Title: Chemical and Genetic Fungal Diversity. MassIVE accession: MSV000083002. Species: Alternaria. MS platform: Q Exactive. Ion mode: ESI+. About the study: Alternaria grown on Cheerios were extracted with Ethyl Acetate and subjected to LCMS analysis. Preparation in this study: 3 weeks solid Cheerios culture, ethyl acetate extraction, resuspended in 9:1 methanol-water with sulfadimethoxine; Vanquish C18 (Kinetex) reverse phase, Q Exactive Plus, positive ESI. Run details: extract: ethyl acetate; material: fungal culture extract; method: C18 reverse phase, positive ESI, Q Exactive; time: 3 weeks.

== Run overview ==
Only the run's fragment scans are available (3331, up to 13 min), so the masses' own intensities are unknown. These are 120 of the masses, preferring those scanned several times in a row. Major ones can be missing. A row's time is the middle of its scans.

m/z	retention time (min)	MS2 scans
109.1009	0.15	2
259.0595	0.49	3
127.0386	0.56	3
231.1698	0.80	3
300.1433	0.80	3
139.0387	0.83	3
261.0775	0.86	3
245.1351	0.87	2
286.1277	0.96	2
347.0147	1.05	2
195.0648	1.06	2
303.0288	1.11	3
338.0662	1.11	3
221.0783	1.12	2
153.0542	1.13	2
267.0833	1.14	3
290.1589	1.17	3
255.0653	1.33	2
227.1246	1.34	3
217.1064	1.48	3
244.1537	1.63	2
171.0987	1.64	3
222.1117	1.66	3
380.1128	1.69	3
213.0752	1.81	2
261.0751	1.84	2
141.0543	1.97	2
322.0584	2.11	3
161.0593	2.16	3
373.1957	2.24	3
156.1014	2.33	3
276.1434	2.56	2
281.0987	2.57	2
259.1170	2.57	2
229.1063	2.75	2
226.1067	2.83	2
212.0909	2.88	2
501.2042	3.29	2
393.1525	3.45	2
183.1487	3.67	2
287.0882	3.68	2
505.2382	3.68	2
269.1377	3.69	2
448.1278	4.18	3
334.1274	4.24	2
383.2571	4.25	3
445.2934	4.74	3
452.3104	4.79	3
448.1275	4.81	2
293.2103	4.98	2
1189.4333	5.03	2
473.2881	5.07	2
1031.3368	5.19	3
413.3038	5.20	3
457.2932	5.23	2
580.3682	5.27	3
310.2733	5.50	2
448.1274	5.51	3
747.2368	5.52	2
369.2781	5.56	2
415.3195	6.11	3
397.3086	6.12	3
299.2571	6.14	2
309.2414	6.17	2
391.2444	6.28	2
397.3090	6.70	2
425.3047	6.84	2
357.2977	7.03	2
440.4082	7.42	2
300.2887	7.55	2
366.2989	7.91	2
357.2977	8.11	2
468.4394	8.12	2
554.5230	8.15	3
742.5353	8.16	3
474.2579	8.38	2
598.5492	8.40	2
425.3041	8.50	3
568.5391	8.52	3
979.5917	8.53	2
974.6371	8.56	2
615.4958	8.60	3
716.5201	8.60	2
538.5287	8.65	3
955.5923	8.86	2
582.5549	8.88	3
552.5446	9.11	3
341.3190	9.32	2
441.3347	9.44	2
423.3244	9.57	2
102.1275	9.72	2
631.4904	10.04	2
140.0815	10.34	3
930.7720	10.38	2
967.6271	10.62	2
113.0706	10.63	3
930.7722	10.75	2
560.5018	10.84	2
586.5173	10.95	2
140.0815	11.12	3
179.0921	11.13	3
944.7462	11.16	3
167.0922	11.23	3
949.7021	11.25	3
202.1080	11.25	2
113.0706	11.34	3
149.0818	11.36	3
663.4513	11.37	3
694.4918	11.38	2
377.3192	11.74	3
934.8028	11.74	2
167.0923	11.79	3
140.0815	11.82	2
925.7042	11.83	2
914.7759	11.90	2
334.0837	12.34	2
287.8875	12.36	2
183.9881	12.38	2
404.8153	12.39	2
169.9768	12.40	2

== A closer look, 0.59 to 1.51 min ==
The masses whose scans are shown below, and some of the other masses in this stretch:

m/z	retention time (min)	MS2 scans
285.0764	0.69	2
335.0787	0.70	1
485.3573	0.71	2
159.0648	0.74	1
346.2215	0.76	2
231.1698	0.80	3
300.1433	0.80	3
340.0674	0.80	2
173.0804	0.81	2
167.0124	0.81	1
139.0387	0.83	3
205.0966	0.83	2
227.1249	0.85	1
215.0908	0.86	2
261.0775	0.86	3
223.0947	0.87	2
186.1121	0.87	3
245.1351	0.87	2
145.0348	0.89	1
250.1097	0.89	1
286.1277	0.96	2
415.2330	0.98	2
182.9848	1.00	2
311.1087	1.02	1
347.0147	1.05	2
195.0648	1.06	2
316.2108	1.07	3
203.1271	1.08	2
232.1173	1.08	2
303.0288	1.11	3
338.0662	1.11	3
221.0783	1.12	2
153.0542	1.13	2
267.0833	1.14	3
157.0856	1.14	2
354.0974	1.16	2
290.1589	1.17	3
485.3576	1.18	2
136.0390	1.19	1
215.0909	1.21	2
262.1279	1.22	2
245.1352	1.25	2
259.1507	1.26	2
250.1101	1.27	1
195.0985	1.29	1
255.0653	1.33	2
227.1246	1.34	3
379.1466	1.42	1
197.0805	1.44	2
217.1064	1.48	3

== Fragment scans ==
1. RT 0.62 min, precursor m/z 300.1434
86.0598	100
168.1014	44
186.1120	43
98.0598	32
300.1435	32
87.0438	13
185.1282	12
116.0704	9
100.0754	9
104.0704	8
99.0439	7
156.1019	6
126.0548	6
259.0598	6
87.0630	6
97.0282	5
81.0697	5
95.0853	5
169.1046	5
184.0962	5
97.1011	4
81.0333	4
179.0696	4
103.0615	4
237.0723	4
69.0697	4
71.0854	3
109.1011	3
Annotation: Composition C14H22NO6+; not identified further.
Peak assignments:
m/z 300.1435 C14H22NO6+ precursor
m/z 186.1120 C9H16NO3+
m/z 184.0962 C9H14NO3+
m/z 168.1014 C9H14NO2+
m/z 156.1019 C8H14NO2+
m/z 126.0548 C6H8NO2+
m/z 116.0704 C5H10NO2+
m/z 104.0704 C4H10NO2+
m/z 100.0754 C5H10NO+
m/z 99.0439 C5H7O2+
m/z 98.0598 C5H8NO+
m/z 97.1011 C7H13+
m/z 97.0282 C5H5O2+
m/z 95.0853 C7H11+
m/z 87.0438 C4H7O2+
m/z 86.0598 C4H8NO+
m/z 81.0697 C6H9+
m/z 81.0333 C5H5O+

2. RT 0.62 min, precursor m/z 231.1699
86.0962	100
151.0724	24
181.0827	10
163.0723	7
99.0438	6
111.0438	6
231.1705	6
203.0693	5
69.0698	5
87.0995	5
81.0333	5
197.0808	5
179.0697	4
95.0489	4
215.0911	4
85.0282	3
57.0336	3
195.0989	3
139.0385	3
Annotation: Likely formula C11H22N2O3 ([M+H]+, ion C11H23N2O3+). Class: Carboxylic acids and derivatives.
Structure candidates for C11H22N2O3 [M+H]+, most likely first:
0.06 H-Ile-Val-OH, CCC(C)C(N)C(=O)NC(C(=O)O)C(C)C
0.04 Leucylvaline, CC(C)CC(N)C(=O)NC(C(=O)O)C(C)C
0.90 not listed
Peak assignments:
m/z 231.1705 C11H23N2O3+ precursor
m/z 111.0438 C6H7O2+
m/z 99.0438 C5H7O2+
m/z 86.0962 C5H12N+
m/z 81.0333 C5H5O+
m/z 69.0698 C5H9+

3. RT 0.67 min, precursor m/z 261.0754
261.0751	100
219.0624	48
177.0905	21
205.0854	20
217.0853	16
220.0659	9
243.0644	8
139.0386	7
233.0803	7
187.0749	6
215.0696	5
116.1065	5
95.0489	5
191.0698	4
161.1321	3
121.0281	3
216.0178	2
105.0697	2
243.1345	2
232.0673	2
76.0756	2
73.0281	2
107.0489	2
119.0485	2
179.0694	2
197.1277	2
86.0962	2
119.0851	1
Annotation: Composition C14H13O5+; not identified further. This scan alone may not settle the call.
Structure candidates for C14H12O5 [M+H]+, most likely first:
0.05 COc1cc(O)c2c(=O)oc3c(c2c1)C(=O)CC3C
0.05 1-deoxyrubralactone, COc1cc(O)c2c(=O)oc3c(c2c1)C(C)CC3=O
0.03 6-hydroxy-2,3,8-trimethyl-4-oxochromene-5,7-dicarbaldehyde, Cc1oc2c(C)c(C=O)c(O)c(C=O)c2c(=O)c1C
0.87 not listed
Peak assignments:
m/z 261.0751 C14H13O5+ precursor
m/z 243.0644 C14H11O4+ (H2O lost)
m/z 233.0803 C13H13O4+ (CO lost)
m/z 217.0853 C13H13O3+ (CO2 lost)
m/z 215.0696 C13H11O3+ (CH2O2 lost)
m/z 205.0854 C12H13O3+ (C2O2 lost)
m/z 191.0698 C11H11O3+ (C3H2O2 lost)
m/z 187.0749 C12H11O2+ (C2H2O3 lost)
m/z 177.0905 C11H13O2+ (C3O3 lost)
m/z 139.0386 C7H7O3+
m/z 121.0281 C7H5O2+
m/z 105.0697 C8H9+
m/z 95.0489 C6H7O+

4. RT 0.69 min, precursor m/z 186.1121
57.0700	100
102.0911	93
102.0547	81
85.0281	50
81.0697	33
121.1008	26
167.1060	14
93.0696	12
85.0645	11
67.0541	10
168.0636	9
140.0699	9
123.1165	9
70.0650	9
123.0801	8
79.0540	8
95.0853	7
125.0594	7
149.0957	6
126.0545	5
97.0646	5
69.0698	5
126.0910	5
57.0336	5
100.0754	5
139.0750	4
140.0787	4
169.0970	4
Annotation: Likely formula C9H15NO3 ([M+H]+, ion C9H16NO3+).
Structure candidates for C9H15NO3 [M+H]+, most likely first:
0.07 CC(=O)CC(=O)NC(=O)CC(C)C (in silico)
0.06 2-methyl-N-(3-oxobutanoyl)butanamide, CCC(C)C(=O)NC(=O)CC(C)=O
0.04 N-(3-oxobutanoyl)pentanamide, CCCCC(=O)NC(=O)CC(C)=O
0.83 not listed
Peak assignments:
m/z 140.0699 C7H10NO2+ (C2H6O lost)
m/z 139.0750 C8H11O2+ (CH5NO lost)
m/z 126.0910 C7H12NO+ (C2H4O2 lost)
m/z 126.0545 C6H8NO2+ (C3H8O lost)
m/z 125.0594 C7H9O2+ (C2H7NO lost)
m/z 123.0801 C8H11O+ (CH5NO2 lost)
m/z 102.0911 C5H12NO+ (C4H4O2 lost)
m/z 102.0547 C4H8NO2+ (C5H8O lost)
m/z 100.0754 C5H10NO+ (C4H6O2 lost)
m/z 97.0646 C6H9O+ (C3H7NO2 lost)
m/z 95.0853 C7H11+ (C2H5NO3 lost)
m/z 93.0696 C7H9+ (C2H7NO3 lost)
m/z 85.0645 C5H9O+
m/z 85.0281 C4H5O2+
m/z 81.0697 C6H9+
m/z 79.0540 C6H7+
m/z 70.0650 C4H8N+
m/z 69.0698 C5H9+
m/z 67.0541 C5H7+
m/z 57.0700 C4H9+
m/z 57.0336 C3H5O+

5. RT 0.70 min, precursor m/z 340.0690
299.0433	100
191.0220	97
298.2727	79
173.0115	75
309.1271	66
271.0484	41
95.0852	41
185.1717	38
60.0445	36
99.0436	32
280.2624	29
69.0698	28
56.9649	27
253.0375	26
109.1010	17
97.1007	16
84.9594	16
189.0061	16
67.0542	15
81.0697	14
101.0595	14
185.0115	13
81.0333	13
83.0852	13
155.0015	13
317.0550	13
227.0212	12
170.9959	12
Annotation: Small ions: 109.1010 C8H13+, 101.0595 C5H9O2+, 99.0436 C5H7O2+, 97.1007 C7H13+, 95.0852 C7H11+, 83.0852 C6H11+, 81.0697 C6H9+, 81.0333 C5H5O+, 69.0698 C5H9+, 67.0542 C5H7+, 60.0445 C2H6NO+.

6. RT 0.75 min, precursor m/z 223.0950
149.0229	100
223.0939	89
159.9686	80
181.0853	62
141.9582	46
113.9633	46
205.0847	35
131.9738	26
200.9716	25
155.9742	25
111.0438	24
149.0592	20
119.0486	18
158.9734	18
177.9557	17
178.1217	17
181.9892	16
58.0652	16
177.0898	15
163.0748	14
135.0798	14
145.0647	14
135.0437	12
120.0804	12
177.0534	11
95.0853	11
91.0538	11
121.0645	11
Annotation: Precursor loses H2O to 205.0847, C2H2O to 181.0853, CH2O2 to 177.0898, C2H4O2 to 163.0748. Small ions: 135.0798 C9H11O+, 121.0645 C8H9O+, 120.0804 C8H10N+, 111.0438 C6H7O2+, 95.0853 C7H11+, 91.0538 C7H7+, 58.0652 C3H8N+.

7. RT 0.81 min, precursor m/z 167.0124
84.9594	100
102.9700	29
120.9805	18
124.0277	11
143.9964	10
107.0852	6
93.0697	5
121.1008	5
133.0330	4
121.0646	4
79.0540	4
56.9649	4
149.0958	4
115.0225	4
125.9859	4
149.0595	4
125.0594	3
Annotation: Likely inorganic or metal-containing ion.

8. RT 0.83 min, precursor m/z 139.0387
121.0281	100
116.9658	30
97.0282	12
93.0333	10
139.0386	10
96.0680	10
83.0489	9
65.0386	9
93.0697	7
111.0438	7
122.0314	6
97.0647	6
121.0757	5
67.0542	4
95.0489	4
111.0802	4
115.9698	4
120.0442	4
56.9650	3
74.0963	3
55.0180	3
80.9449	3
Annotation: Likely formula C7H6O3 ([M+H]+, ion C7H7O3+).
Structure candidates for C7H6O3 [M+H]+, most likely first:
0.13 3-(furan-2-yl)prop-2-enoic acid, O=C(O)C=Cc1ccco1
0.05 5-(2-oxopropylidene)furan-2-one, CC(=O)C=C1C=CC(=O)O1
0.82 not listed
Peak assignments:
m/z 139.0386 C7H7O3+ precursor
m/z 121.0281 C7H5O2+ (H2O lost)
m/z 111.0438 C6H7O2+ (CO lost)
m/z 97.0282 C5H5O2+ (C2H2O lost)
m/z 95.0489 C6H7O+ (CO2 lost)
m/z 93.0333 C6H5O+ (CH2O2 lost)
m/z 83.0489 C5H7O+ (C2O2 lost)
m/z 67.0542 C5H7+ (C2O3 lost)
m/z 65.0386 C5H5+ (C2H2O3 lost)

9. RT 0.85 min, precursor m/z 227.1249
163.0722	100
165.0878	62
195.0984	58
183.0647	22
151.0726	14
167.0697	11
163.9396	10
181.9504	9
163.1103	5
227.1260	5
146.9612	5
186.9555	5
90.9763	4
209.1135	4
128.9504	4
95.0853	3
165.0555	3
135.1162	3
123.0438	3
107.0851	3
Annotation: Tentative composition C10H20NaO4+. This spectrum alone may not be enough to confirm it.
Peak assignments:
m/z 227.1260 C10H20NaO4+ precursor
m/z 195.0984 C9H16NaO3+ (CH4O lost)
m/z 165.0878 C8H14NaO2+ (C2H6O2 lost)
m/z 151.0726 C7H12NaO2+ (C3H8O2 lost)

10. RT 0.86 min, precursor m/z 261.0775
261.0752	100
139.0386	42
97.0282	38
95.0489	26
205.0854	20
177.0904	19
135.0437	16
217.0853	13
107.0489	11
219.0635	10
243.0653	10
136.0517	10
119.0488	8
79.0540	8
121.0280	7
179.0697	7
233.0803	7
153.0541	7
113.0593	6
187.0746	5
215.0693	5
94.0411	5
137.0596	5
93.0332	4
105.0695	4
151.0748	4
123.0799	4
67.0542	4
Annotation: Formula candidates: C11H17O5S+ 0.61. If right, neutral C11H16O5S, [M+H]+. Assuming C11H17O5S+: peaks explained: 179.0697 C10H11O3+, 177.0904 C11H13O2+, 153.0541 C8H9O3+, 151.0748 C9H11O2+, 139.0386 C7H7O3+, 137.0596 C8H9O2+, 135.0437 C8H7O2+, 123.0799 C8H11O+, 121.0280 C7H5O2+, 119.0488 C8H7O+, 113.0593 C6H9O2+, 107.0489 C7H7O+, 105.0695 C8H9+, 97.0282 C5H5O2+, 95.0489 C6H7O+, 93.0332 C6H5O+, 79.0540 C6H7+, 67.0542 C5H7+.

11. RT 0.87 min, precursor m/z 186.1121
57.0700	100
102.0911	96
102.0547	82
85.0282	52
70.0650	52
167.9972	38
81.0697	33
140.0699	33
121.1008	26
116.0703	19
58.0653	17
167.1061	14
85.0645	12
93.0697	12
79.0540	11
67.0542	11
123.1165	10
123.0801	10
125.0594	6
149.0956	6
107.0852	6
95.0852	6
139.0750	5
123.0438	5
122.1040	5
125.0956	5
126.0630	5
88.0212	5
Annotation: Likely formula C9H15NO3 ([M+H]+, ion C9H16NO3+).
Structure candidates for C9H15NO3 [M+H]+, most likely first:
0.07 CC(=O)CC(=O)NC(=O)CC(C)C (in silico)
0.06 2-methyl-N-(3-oxobutanoyl)butanamide, CCC(C)C(=O)NC(=O)CC(C)=O
0.04 N-(3-oxobutanoyl)pentanamide, CCCCC(=O)NC(=O)CC(C)=O
0.83 not listed
Peak assignments:
m/z 140.0699 C7H10NO2+ (C2H6O lost)
m/z 139.0750 C8H11O2+ (CH5NO lost)
m/z 125.0956 C8H13O+ (CH3NO2 lost)
m/z 125.0594 C7H9O2+ (C2H7NO lost)
m/z 123.0801 C8H11O+ (CH5NO2 lost)
m/z 123.0438 C7H7O2+
m/z 116.0703 C5H10NO2+ (C4H6O lost)
m/z 107.0852 C8H11+ (CH5NO3 lost)
m/z 102.0911 C5H12NO+ (C4H4O2 lost)
m/z 102.0547 C4H8NO2+ (C5H8O lost)
m/z 95.0852 C7H11+ (C2H5NO3 lost)
m/z 93.0697 C7H9+ (C2H7NO3 lost)
m/z 85.0645 C5H9O+
m/z 85.0282 C4H5O2+
m/z 81.0697 C6H9+
m/z 79.0540 C6H7+
m/z 70.0650 C4H8N+
m/z 67.0542 C5H7+
m/z 58.0653 C3H8N+
m/z 57.0700 C4H9+

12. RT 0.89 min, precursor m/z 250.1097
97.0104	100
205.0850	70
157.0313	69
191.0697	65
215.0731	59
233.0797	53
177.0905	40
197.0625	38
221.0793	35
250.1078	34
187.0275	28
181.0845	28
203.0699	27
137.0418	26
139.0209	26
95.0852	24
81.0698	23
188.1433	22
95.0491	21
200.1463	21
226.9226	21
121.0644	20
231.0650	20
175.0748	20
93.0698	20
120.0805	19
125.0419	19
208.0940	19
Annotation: Likely formula C10H16O4S ([M+NH4]+, ion C10H20NO4S+).
Peak assignments:
m/z 250.1078 C10H20NO4S+ precursor
m/z 215.0731 C10H15O3S+ (H2O + NH3 lost)
m/z 197.0625 C10H13O2S+ (2 H2O + NH3 lost)
m/z 181.0845 C10H13O3+
m/z 157.0313 C7H9O2S+
m/z 139.0209 C7H7OS+
m/z 137.0418 C8H9S+
m/z 125.0419 C7H9S+
m/z 121.0644 C8H9O+
m/z 97.0104 C5H5S+
m/z 95.0852 C7H11+
m/z 95.0491 C6H7O+
m/z 93.0698 C7H9+
m/z 81.0698 C6H9+

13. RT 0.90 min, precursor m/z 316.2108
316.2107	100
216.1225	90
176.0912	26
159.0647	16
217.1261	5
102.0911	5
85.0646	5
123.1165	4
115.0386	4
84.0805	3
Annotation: Tentatively COC(=O)CCC(=O)OCCN1C(C)(C)CC(O)CC1(C)C (C16H29NO5, [M+H]+).
Structure candidates for C16H29NO5 [M+H]+, most likely first:
0.66 COC(=O)CCC(=O)OCCN1C(C)(C)CC(O)CC1(C)C
0.06 C=C(CC(=O)OC)OOCCN1C(C)(C)CC(O)CC1(C)C
0.03 COC(=O)CCC(=O)OCCN1C(C)(C)CCC(O)C1(C)C
0.25 not listed
Peak assignments:
m/z 316.2107 C16H30NO5+ precursor
m/z 216.1225 C10H18NO4+
m/z 176.0912 C7H14NO4+
m/z 159.0647 C7H11O4+
m/z 123.1165 C9H15+
m/z 115.0386 C5H7O3+
m/z 102.0911 C5H12NO+
m/z 85.0646 C5H9O+

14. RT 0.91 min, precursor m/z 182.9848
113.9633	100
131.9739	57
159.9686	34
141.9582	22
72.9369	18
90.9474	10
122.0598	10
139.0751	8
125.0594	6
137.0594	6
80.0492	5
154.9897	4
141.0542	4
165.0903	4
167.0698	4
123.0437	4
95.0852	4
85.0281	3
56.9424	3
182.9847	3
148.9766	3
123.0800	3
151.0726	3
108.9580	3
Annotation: Likely inorganic or metal-containing ion.

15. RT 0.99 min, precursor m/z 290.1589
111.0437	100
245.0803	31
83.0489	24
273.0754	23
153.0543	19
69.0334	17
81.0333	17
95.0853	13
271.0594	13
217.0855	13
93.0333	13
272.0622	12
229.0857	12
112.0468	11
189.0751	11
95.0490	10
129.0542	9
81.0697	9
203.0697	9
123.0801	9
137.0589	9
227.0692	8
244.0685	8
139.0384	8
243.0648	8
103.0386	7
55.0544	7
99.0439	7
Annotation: Likely formula C13H20O6 ([M+NH4]+, ion C13H24NO6+).
Peak assignments:
m/z 189.0751 C8H13O5+
m/z 153.0543 C8H9O3+
m/z 139.0384 C7H7O3+
m/z 137.0589 C8H9O2+
m/z 129.0542 C6H9O3+
m/z 123.0801 C8H11O+
m/z 111.0437 C6H7O2+
m/z 103.0386 C4H7O3+
m/z 99.0439 C5H7O2+
m/z 95.0853 C7H11+
m/z 95.0490 C6H7O+
m/z 93.0333 C6H5O+
m/z 83.0489 C5H7O+
m/z 81.0697 C6H9+
m/z 81.0333 C5H5O+
m/z 69.0334 C4H5O+
m/z 55.0544 C4H7+

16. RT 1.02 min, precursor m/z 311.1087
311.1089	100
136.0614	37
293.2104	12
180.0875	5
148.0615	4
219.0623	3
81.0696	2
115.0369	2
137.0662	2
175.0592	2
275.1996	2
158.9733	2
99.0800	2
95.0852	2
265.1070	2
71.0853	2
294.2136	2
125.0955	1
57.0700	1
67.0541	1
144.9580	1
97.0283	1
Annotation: Tentative composition C11H15N6O5+.
Structure candidates for C11H14N6O5 [M+H]+, most likely first:
0.31 NC(=O)OCC1OC(n2cnc3c(N)ncnc32)C(O)C1O
0.08 NC(=O)OC1C(CO)OC(n2cnc3c(N)ncnc32)C1O
0.05 Nc1ncnc2c1ncn2C1OC(CONC=O)C(O)C1O
0.04 NC(=O)OC1C(O)C(CO)OC1n1cnc2c(N)ncnc21
0.52 not listed
Peak assignments:
m/z 311.1089 C11H15N6O5+ precursor
m/z 219.0623 C8H7N6O2+ (C3H8O3 lost)
m/z 180.0875 C7H10N5O+
m/z 175.0592 C7H11O5+
m/z 148.0615 C6H6N5+
m/z 136.0614 C5H6N5+
m/z 99.0800 C6H11O+
m/z 95.0852 C7H11+
m/z 81.0696 C6H9+
m/z 71.0853 C5H11+

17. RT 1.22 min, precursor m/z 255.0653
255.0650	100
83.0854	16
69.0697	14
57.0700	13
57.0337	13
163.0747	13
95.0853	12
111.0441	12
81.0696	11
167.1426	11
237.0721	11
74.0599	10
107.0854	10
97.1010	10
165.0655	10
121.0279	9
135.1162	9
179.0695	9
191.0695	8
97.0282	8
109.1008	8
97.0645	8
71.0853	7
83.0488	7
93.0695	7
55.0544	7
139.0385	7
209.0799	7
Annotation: Likely formula C10H16O4S ([M+Na]+, ion C10H16NaO4S+). This ion alone may not settle the call.
Peak assignments:
m/z 255.0650 C10H16NaO4S+ precursor
m/z 179.0695 C10H11O3+
m/z 163.0747 C10H11O2+
m/z 139.0385 C7H7O3+
m/z 135.1162 C10H15+
m/z 121.0279 C7H5O2+
m/z 111.0441 C6H7O2+
m/z 109.1008 C8H13+
m/z 107.0854 C8H11+
m/z 97.1010 C7H13+
m/z 97.0645 C6H9O+
m/z 97.0282 C5H5O2+
m/z 95.0853 C7H11+
m/z 93.0695 C7H9+
m/z 83.0854 C6H11+
m/z 83.0488 C5H7O+
m/z 81.0696 C6H9+
m/z 71.0853 C5H11+
m/z 69.0697 C5H9+
m/z 57.0700 C4H9+
m/z 57.0337 C3H5O+
m/z 55.0544 C4H7+

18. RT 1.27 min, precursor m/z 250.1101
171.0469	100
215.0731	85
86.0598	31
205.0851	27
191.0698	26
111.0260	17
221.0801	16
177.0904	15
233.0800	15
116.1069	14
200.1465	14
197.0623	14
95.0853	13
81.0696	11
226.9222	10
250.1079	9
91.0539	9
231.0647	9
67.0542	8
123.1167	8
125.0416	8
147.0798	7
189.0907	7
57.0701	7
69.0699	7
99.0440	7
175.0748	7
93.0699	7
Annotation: Elutes with scan 17, and the two masses fit one molecule, C10H16O4S, as [M+Na]+ there and [M+NH4]+ here. The ion is then C10H20NO4S+.
Peak assignments:
m/z 250.1079 C10H20NO4S+ precursor
m/z 215.0731 C10H15O3S+ (H2O + NH3 lost)
m/z 197.0623 C10H13O2S+ (2 H2O + NH3 lost)
m/z 171.0469 C8H11O2S+
m/z 147.0798 C10H11O+
m/z 125.0416 C7H9S+
m/z 123.1167 C9H15+
m/z 111.0260 C6H7S+
m/z 99.0440 C5H7O2+
m/z 95.0853 C7H11+
m/z 93.0699 C7H9+
m/z 91.0539 C7H7+
m/z 81.0696 C6H9+
m/z 69.0699 C5H9+
m/z 67.0542 C5H7+
m/z 57.0701 C4H9+

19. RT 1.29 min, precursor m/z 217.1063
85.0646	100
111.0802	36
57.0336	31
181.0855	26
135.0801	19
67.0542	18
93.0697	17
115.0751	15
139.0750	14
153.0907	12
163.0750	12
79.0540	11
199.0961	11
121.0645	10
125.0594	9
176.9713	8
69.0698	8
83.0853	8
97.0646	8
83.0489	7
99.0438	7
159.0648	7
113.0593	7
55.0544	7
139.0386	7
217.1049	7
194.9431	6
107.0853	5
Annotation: Composition C10H17O5+; not identified further.
Peak assignments:
m/z 217.1049 C10H17O5+ precursor
m/z 199.0961 C10H15O4+ (H2O lost)
m/z 181.0855 C10H13O3+ (2 H2O lost)
m/z 163.0750 C10H11O2+ (3 H2O lost)
m/z 159.0648 C7H11O4+ (C3H6O lost)
m/z 153.0907 C9H13O2+ (CH2O2 + H2O lost)
m/z 139.0750 C8H11O2+ (C2H6O3 lost)
m/z 139.0386 C7H7O3+
m/z 135.0801 C9H11O+
m/z 125.0594 C7H9O2+ (C3H8O3 lost)
m/z 121.0645 C8H9O+
m/z 115.0751 C6H11O2+
m/z 113.0593 C6H9O2+
m/z 111.0802 C7H11O+
m/z 107.0853 C8H11+
m/z 99.0438 C5H7O2+
m/z 97.0646 C6H9O+
m/z 93.0697 C7H9+
m/z 85.0646 C5H9O+
m/z 83.0853 C6H11+
m/z 83.0489 C5H7O+
m/z 79.0540 C6H7+
m/z 69.0698 C5H9+
m/z 67.0542 C5H7+
m/z 57.0336 C3H5O+
m/z 55.0544 C4H7+

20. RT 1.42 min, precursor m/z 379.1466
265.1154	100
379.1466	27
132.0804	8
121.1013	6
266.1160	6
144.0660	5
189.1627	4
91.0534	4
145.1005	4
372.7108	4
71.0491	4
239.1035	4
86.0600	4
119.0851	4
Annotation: Formula candidates: C16H24N2NaO7+ 0.51. If right, neutral C16H24N2O7, [M+Na]+. Assuming C16H24N2NaO7+: fragments: 265.1154 C11H18N2NaO4+, 189.1627 C14H21+, 145.1005 C11H13+, 144.0660 C6H10NO3+, 132.0804 C9H10N+, 91.0534 C7H7+.

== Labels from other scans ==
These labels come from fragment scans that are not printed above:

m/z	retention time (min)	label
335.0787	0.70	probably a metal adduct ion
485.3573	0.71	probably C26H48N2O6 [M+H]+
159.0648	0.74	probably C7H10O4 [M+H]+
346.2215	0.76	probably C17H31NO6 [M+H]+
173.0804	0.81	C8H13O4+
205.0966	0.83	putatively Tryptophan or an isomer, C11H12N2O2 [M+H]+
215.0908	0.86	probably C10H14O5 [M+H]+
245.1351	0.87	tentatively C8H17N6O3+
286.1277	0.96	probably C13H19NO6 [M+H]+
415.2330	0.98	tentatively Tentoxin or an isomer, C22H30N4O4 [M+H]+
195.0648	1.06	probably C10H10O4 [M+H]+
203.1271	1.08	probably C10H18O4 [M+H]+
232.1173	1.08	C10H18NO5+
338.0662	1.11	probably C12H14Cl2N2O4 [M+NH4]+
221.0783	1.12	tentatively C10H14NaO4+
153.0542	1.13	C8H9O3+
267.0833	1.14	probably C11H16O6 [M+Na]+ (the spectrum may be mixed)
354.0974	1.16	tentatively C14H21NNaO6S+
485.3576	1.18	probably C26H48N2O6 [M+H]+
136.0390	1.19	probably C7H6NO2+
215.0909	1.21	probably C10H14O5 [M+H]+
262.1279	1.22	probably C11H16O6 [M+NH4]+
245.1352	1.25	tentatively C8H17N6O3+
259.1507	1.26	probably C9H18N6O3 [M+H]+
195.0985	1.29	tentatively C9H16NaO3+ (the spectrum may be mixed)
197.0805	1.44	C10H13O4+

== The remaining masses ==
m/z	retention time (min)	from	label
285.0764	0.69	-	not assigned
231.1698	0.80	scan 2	probably C11H22N2O3 [M+H]+
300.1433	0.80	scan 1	C14H22NO6+
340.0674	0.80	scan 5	not assigned
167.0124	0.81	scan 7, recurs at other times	probably an inorganic or metal-containing ion (perhaps background, or a peak's tail)
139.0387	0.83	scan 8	probably C7H6O3 [M+H]+
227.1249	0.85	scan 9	tentatively C10H20NaO4+
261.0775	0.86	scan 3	probably C14H13O5+
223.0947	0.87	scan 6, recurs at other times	not assigned (perhaps background, or a peak's tail)
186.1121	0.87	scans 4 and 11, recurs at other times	probably C9H15NO3 [M+H]+ (perhaps background, or a peak's tail)
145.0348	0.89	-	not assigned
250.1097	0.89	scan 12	probably C10H16O4S [M+NH4]+
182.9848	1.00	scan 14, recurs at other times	probably an inorganic or metal-containing ion (perhaps background, or a peak's tail)
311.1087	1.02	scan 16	tentatively C11H15N6O5+
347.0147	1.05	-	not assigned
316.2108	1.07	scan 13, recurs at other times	tentatively COC(=O)CCC(=O)OCCN1C(C)(C)CC(O)CC1(C)C, C16H29NO5 [M+H]+, usually a lab contaminant (perhaps background, or a peak's tail)
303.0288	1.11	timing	probably [M+H-H2O]+ of the molecule that gives 338.0662 (C12H14Cl2N2O4)
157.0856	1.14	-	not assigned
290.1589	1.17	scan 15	probably C13H20O6 [M+NH4]+
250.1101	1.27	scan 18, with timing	probably [M+NH4]+ of the molecule that gives 255.0653 (C10H16O4S)
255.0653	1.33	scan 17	probably C10H16O4S [M+Na]+
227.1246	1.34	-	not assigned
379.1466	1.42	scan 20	not assigned
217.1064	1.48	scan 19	C10H17O5+

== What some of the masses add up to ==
- At 1.11 min, 2 masses probably come from one molecule, C12H14Cl2N2O4: 338.0662 [M+NH4]+ and 303.0288 [M+H-H2O]+.
- At 1.33 min, 2 masses probably come from one molecule, C10H16O4S: 255.0653 [M+Na]+ and 250.1101 [M+NH4]+.